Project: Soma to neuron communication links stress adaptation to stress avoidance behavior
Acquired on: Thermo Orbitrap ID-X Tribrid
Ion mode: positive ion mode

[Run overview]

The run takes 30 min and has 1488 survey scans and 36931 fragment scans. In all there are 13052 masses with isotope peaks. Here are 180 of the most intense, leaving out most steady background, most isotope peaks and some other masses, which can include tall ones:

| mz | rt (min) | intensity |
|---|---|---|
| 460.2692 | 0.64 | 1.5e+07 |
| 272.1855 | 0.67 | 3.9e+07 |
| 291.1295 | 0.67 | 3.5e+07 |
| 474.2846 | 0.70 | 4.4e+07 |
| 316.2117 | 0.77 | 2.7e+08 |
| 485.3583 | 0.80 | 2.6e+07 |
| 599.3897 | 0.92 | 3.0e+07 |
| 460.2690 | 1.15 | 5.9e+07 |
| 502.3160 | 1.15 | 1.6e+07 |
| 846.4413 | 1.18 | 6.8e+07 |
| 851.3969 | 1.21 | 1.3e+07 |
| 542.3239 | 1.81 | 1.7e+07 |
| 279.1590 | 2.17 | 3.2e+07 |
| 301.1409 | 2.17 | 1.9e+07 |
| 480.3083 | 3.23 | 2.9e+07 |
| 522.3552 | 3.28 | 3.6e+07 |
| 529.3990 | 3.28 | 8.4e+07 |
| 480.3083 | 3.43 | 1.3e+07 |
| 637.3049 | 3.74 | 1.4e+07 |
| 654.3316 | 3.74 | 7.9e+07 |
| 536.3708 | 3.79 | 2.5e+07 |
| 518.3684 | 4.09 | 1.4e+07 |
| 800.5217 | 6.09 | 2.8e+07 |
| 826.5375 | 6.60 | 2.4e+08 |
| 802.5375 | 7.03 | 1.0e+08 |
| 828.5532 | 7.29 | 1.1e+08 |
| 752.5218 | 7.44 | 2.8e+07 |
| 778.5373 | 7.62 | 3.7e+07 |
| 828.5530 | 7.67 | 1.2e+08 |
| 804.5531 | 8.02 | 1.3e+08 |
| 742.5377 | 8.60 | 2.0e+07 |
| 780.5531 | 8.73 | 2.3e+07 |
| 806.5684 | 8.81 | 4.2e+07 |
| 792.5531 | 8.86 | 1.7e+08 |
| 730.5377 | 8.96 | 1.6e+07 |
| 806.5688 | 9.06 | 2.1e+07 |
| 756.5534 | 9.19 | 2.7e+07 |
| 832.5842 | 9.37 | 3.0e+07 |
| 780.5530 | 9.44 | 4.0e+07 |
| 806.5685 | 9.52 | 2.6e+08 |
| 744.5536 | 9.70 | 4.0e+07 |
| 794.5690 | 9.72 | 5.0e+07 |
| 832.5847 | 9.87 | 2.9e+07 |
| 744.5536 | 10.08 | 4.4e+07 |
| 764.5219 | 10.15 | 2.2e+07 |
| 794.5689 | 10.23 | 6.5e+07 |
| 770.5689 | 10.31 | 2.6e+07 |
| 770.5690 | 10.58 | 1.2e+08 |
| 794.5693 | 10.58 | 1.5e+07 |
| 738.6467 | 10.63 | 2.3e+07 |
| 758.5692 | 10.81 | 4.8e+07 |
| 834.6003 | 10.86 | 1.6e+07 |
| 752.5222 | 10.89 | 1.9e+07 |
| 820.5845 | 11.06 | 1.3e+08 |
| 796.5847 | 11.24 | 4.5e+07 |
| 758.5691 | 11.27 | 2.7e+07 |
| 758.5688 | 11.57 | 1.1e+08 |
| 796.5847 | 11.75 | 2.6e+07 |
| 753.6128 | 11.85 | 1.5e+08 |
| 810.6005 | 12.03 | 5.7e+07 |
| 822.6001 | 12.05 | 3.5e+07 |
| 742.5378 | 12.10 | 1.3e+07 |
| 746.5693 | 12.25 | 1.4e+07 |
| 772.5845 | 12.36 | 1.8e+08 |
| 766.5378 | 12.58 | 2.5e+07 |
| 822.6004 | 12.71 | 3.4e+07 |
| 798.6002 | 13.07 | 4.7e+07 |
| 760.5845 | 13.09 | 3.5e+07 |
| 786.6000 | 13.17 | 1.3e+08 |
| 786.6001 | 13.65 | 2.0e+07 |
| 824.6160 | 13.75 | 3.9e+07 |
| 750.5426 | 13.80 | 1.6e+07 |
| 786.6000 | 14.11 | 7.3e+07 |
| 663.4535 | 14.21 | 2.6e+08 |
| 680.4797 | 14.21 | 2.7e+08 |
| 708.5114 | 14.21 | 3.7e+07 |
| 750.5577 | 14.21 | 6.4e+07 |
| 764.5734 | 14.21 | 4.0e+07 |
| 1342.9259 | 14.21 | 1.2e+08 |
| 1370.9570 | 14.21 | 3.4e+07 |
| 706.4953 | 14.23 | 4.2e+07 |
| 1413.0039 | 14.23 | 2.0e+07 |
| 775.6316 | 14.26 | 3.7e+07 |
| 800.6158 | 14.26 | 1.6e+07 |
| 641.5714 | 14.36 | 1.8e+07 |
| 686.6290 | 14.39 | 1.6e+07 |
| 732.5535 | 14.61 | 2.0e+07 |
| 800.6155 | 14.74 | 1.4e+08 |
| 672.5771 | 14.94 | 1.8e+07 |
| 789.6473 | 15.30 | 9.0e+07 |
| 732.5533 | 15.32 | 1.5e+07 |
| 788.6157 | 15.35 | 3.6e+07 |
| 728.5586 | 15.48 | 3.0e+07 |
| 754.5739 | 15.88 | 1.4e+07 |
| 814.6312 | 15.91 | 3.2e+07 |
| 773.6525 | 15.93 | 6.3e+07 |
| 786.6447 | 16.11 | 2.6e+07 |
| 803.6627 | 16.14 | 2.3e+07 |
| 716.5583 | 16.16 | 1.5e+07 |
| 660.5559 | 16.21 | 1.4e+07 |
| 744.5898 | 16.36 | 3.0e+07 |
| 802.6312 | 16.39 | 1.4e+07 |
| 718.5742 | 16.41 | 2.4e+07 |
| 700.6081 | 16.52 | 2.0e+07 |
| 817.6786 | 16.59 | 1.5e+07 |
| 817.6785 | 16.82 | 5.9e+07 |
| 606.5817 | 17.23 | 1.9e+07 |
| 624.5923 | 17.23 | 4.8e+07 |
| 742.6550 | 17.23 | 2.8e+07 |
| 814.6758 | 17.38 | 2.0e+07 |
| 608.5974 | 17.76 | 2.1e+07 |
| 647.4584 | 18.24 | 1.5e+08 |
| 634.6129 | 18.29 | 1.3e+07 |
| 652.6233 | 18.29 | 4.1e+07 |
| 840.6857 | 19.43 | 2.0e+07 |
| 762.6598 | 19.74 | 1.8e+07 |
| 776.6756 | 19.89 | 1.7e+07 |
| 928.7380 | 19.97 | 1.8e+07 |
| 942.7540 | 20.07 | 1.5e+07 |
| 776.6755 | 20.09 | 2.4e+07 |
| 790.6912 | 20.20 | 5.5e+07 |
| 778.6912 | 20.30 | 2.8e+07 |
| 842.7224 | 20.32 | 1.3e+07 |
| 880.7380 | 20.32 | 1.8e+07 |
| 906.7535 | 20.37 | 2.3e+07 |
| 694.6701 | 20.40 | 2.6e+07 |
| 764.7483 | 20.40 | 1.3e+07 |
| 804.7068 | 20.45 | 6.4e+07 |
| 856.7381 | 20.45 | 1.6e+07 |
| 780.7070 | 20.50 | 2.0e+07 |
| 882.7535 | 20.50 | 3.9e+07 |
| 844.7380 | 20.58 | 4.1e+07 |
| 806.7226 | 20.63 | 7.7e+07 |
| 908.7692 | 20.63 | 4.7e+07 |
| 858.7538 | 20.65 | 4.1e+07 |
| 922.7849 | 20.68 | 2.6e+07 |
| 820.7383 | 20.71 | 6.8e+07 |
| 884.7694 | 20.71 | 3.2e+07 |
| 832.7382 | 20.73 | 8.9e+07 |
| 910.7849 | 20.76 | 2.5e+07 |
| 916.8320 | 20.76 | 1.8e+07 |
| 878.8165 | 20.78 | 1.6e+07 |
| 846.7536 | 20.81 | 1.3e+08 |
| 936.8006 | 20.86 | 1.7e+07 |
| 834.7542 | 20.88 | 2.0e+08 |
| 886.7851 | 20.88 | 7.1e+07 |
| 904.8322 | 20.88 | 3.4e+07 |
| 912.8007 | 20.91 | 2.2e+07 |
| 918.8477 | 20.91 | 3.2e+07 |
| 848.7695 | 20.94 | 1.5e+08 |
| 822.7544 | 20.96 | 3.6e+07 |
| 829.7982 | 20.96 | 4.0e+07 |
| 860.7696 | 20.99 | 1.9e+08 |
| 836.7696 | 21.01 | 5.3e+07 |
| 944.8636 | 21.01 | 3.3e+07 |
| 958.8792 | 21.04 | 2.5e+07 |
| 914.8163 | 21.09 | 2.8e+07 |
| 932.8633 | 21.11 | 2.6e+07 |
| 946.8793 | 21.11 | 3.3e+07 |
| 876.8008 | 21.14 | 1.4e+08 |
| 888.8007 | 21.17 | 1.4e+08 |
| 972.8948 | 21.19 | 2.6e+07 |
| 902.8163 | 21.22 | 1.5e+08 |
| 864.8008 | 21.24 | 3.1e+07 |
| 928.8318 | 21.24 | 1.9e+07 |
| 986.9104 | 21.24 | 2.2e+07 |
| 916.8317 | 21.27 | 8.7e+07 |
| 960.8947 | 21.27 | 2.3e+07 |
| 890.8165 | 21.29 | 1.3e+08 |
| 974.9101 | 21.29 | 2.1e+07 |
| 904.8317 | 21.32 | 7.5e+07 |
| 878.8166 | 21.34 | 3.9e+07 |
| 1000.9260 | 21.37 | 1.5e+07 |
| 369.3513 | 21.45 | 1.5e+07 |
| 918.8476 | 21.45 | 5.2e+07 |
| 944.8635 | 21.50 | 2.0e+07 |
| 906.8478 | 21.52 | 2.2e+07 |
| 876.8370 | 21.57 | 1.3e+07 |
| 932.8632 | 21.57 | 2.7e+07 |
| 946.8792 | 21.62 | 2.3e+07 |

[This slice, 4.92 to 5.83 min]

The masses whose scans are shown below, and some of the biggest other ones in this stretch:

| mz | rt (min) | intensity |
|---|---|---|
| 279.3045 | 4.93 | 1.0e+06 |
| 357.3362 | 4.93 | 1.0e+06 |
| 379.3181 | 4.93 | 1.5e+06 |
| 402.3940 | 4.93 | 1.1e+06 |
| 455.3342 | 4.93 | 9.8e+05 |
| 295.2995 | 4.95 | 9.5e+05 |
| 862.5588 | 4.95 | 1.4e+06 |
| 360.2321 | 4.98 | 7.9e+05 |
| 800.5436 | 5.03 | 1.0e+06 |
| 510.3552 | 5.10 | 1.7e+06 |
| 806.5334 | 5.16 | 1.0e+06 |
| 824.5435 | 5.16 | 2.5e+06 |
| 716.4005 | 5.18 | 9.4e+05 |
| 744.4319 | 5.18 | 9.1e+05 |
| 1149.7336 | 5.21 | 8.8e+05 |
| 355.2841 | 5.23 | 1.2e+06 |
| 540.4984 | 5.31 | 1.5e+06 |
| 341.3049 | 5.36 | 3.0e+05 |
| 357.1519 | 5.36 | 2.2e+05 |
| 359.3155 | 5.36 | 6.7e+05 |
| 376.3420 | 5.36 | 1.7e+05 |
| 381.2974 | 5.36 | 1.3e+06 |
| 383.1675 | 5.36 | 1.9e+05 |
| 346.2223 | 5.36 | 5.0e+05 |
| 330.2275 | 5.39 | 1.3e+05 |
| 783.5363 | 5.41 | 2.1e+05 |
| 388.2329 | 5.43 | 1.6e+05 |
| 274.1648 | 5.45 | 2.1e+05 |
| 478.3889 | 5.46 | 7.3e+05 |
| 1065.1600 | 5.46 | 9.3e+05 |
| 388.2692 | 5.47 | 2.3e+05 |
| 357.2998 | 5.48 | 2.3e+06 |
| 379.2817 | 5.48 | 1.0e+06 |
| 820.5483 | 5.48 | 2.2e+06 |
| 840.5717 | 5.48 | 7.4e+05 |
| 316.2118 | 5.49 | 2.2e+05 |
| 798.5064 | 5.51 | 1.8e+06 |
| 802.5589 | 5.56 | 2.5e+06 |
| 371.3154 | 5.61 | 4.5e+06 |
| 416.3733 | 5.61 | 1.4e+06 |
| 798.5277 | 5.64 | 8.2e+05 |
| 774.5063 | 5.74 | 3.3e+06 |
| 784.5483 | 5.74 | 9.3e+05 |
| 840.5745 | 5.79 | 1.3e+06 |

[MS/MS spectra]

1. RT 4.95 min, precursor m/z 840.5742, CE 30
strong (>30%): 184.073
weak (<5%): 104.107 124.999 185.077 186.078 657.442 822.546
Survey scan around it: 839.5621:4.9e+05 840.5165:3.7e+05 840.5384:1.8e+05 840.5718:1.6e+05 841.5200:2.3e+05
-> Ion formula probably C46H83NO10P+. The spectrum may be mixed.
Peaks:
184.073 C5H15NO4P+
Ranked candidates for C46H83NO10P [M+H]+:
CCCCCC=CCC1OC1CCCCCCCC(=O)OC(COC(=O)CCCCCCCCCCc1oc(CCC)c(C)c1C)COP(=O)(O)OCC[N+](C)(C)C, p=4%
CCCCCC=CCC1OC1CCCCCCCC(=O)OC(COC(=O)CCCCCCCCc1oc(CCCCC)c(C)c1C)COP(=O)(O)OCC[N+](C)(C)C, p=4%
CCCCCC=CCC1OC1CCCCCCCC(=O)OCC(COP(=O)(O)OCC[N+](C)(C)C)OC(=O)CCCCCCCCCCc1oc(CCC)c(C)c1C, p=4%
CCCCCC1OC1CC=CCCCCCCCC(=O)OCC(COP(=O)(O)OCC[N+](C)(C)C)OC(=O)CCCCCCCCCCc1oc(CCC)c(C)c1C, p=3%
something else, p=85%

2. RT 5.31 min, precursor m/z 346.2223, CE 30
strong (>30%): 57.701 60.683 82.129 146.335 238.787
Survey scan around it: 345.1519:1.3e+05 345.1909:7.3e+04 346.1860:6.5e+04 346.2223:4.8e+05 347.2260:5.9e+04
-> Ion formula probably C17H32NO6+. A better scan would help confirm this. Much of the strong signal is not assigned to this ion.

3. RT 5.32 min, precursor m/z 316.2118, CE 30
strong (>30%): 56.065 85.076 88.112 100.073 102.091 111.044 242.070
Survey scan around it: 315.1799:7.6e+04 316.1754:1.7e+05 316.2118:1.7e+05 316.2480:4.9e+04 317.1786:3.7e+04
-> Composition C16H30NO5+; not identified further. A better scan would help confirm this. The spectrum may be mixed.
Peaks:
88.112 C5H14N+
102.091 C5H12NO+
111.044 C6H7O2+

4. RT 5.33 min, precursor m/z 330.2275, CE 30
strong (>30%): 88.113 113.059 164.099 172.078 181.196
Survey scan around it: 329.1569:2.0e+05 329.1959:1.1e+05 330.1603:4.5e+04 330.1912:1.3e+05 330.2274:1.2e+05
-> Composition C17H32NO5+; not identified further. A better scan would help confirm this. The spectrum may be mixed.

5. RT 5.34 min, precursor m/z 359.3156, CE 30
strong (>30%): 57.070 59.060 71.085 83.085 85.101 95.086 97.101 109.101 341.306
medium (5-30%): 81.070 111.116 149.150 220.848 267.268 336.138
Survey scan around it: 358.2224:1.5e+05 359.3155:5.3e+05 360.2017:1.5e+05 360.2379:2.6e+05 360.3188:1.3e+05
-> Probably MG 18:0, C21H42O4, as [M+H]+.
Peaks:
57.070 C4H9+
71.085 C5H11+
81.070 C6H9+
83.085 C6H11+
85.101 C6H13+
95.086 C7H11+
97.101 C7H13+
109.101 C8H13+
111.116 C8H15+
267.268 C18H35O+ (C3H8O3 lost)

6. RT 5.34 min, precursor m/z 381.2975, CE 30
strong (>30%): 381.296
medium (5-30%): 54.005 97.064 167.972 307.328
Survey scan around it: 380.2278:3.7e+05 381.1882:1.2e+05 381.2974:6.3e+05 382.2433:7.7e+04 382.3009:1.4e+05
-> Elutes with scan 5, and together they fit one molecule, C21H42O4, as [M+H]+ there and [M+Na]+ here. So this ion is probably C21H42NaO4+.

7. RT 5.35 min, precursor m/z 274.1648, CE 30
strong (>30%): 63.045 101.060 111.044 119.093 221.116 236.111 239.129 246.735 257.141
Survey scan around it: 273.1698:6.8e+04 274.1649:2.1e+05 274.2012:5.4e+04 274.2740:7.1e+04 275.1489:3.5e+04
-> Composition C13H24NO5+; not identified further. A better scan would help confirm this.

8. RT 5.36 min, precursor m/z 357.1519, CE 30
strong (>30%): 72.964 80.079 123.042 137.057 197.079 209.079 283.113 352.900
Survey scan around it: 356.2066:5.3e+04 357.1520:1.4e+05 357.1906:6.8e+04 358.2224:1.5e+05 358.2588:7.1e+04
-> Ion formula probably C15H26NaO8+. The spectrum may be mixed.
Peaks:
123.042 C5H8NaO2+
137.057 C6H10NaO2+
197.079 C8H14NaO4+ (C7H12O4 lost)
209.079 C9H14NaO4+ (C6H12O4 lost)

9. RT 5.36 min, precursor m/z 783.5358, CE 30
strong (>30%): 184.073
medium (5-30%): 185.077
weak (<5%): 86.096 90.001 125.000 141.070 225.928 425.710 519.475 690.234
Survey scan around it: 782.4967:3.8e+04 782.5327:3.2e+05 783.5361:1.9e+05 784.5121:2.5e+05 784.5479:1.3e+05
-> Ion formula probably C43H77NO9P+.

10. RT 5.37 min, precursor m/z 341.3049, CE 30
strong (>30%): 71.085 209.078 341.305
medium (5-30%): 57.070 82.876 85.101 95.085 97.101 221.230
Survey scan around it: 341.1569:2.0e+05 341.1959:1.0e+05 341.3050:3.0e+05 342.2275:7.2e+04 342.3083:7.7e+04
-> Ion formula probably C21H41O3+. The spectrum may be mixed.
Peaks:
57.070 C4H9+
71.085 C5H11+
85.101 C6H13+
95.085 C7H11+
97.101 C7H13+
341.305 C21H41O3+ (precursor)

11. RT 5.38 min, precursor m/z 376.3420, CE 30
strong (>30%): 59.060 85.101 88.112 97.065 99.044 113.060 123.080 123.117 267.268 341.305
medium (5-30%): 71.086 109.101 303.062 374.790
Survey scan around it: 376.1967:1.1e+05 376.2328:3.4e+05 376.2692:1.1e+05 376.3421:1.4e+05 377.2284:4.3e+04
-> Ion formula probably C21H46NO4+. The spectrum may be mixed.
Peaks:
71.086 C5H11+
85.101 C6H13+
97.065 C6H9O+
99.044 C5H7O2+
109.101 C8H13+
113.060 C6H9O2+
123.080 C8H11O+
123.117 C9H15+
267.268 C18H35O+
341.305 C21H41O3+ (H2O + NH3 lost)

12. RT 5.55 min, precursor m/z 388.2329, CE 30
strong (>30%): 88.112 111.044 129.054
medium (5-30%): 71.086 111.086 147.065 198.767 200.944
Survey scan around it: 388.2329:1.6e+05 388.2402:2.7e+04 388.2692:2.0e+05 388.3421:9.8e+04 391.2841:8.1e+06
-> Ion formula probably C19H34NO7+. The spectrum may be mixed.
Peaks:
71.086 C5H11+
88.112 C5H14N+
111.044 C6H7O2+
129.054 C6H9O3+
147.065 C6H11O4+

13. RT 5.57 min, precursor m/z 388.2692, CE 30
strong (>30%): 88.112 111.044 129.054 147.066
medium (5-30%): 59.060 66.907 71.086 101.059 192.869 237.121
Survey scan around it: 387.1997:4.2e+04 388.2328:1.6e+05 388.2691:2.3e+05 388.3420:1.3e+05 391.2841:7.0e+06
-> Ion formula probably C20H38NO6+. The spectrum may be mixed.
Peaks:
71.086 C5H11+
101.059 C5H9O2+
111.044 C6H7O2+
129.054 C6H9O3+
147.066 C6H11O4+

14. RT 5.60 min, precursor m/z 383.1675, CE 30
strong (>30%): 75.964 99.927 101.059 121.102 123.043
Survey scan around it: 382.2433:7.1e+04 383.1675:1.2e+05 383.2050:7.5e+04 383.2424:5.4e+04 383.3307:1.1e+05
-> Ion formula probably C17H28NaO8+. This ion alone may not settle the call. The spectrum may be mixed.

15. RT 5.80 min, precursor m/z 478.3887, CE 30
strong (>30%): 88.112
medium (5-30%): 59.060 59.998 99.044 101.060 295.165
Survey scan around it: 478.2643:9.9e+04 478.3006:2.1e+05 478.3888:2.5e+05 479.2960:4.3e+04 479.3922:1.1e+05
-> Ion formula probably C29H52NO4+. The spectrum may be mixed.
Peaks:
88.112 C5H14N+
99.044 C5H7O2+
101.060 C5H9O2+

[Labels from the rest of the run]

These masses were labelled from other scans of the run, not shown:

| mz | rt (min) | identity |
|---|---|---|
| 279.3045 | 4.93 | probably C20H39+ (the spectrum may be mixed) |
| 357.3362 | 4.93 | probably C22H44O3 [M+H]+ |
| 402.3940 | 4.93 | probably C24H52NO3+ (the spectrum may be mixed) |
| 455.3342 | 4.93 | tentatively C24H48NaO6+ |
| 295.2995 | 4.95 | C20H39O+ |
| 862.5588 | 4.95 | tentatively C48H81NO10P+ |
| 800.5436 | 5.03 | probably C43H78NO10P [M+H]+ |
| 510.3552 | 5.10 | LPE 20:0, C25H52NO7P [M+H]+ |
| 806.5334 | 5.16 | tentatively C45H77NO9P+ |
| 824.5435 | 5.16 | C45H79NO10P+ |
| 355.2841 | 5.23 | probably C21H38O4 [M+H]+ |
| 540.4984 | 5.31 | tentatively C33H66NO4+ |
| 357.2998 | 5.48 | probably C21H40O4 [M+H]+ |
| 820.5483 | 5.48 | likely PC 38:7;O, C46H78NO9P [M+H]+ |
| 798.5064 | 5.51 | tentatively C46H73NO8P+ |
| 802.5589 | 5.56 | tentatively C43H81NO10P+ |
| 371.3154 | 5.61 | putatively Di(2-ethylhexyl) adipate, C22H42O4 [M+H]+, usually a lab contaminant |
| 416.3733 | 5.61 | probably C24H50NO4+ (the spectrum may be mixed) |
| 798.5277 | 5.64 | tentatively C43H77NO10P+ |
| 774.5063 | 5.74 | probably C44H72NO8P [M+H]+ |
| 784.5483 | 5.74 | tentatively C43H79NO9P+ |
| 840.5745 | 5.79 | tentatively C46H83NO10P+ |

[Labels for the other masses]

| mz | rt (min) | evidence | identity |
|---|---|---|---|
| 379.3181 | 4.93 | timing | probably [M+Na]+ of the molecule that gives 357.3362 (C22H44O3) |
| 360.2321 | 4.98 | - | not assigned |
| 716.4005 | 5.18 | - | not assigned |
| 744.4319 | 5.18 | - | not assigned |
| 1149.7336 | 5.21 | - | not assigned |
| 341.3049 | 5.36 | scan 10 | tentatively C21H41O3+ (the spectrum may be mixed) |
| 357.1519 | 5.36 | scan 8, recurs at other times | tentatively C15H26NaO8+ (the spectrum may be mixed) (perhaps background, or a peak's tail) |
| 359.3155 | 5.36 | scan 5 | likely MG 18:0, C21H42O4 [M+H]+ |
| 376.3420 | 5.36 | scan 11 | tentatively C21H46NO4+ (the spectrum may be mixed) |
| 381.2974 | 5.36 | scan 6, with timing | probably [M+Na]+ of the molecule that gives 359.3155 (likely MG 18:0) |
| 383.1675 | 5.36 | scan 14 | tentatively C17H28NaO8+ (the spectrum may be mixed) |
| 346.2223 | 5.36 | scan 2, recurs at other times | tentatively C17H32NO6+ (the spectrum may be mixed) (perhaps background, or a peak's tail) |
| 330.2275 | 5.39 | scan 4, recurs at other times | probably C17H32NO5+ (the spectrum may be mixed) (perhaps background, or a peak's tail) |
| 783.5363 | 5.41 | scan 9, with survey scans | probably an isotope peak of 782.5327 |
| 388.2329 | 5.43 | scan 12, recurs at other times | tentatively C19H34NO7+ (the spectrum may be mixed) (perhaps background, or a peak's tail) |
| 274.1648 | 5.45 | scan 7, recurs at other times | probably C13H24NO5+ (perhaps background, or a peak's tail) |
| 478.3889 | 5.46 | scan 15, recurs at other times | tentatively C29H52NO4+ (the spectrum may be mixed) (perhaps background, or a peak's tail) |
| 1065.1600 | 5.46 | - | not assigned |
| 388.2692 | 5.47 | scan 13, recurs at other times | tentatively C20H38NO6+ (the spectrum may be mixed) (perhaps background, or a peak's tail) |
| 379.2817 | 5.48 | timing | probably [M+Na]+ of the molecule that gives 357.2998 (C21H40O4) |
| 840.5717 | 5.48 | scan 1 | tentatively C46H83NO10P+ (the spectrum may be mixed) |
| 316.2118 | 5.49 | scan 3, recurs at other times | probably C16H30NO5+ (the spectrum may be mixed) (perhaps background, or a peak's tail) |

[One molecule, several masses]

- At 4.93 min, 2 masses probably come from one molecule, C22H44O3: 357.3362 [M+H]+ and 379.3181 [M+Na]+.
- At 5.36 min, 2 masses probably come from one molecule, likely MG 18:0 (C21H42O4): 359.3155 [M+H]+ and 381.2974 [M+Na]+.
- At 5.48 min, 2 masses probably come from one molecule, C21H40O4: 357.2998 [M+H]+ and 379.2817 [M+Na]+.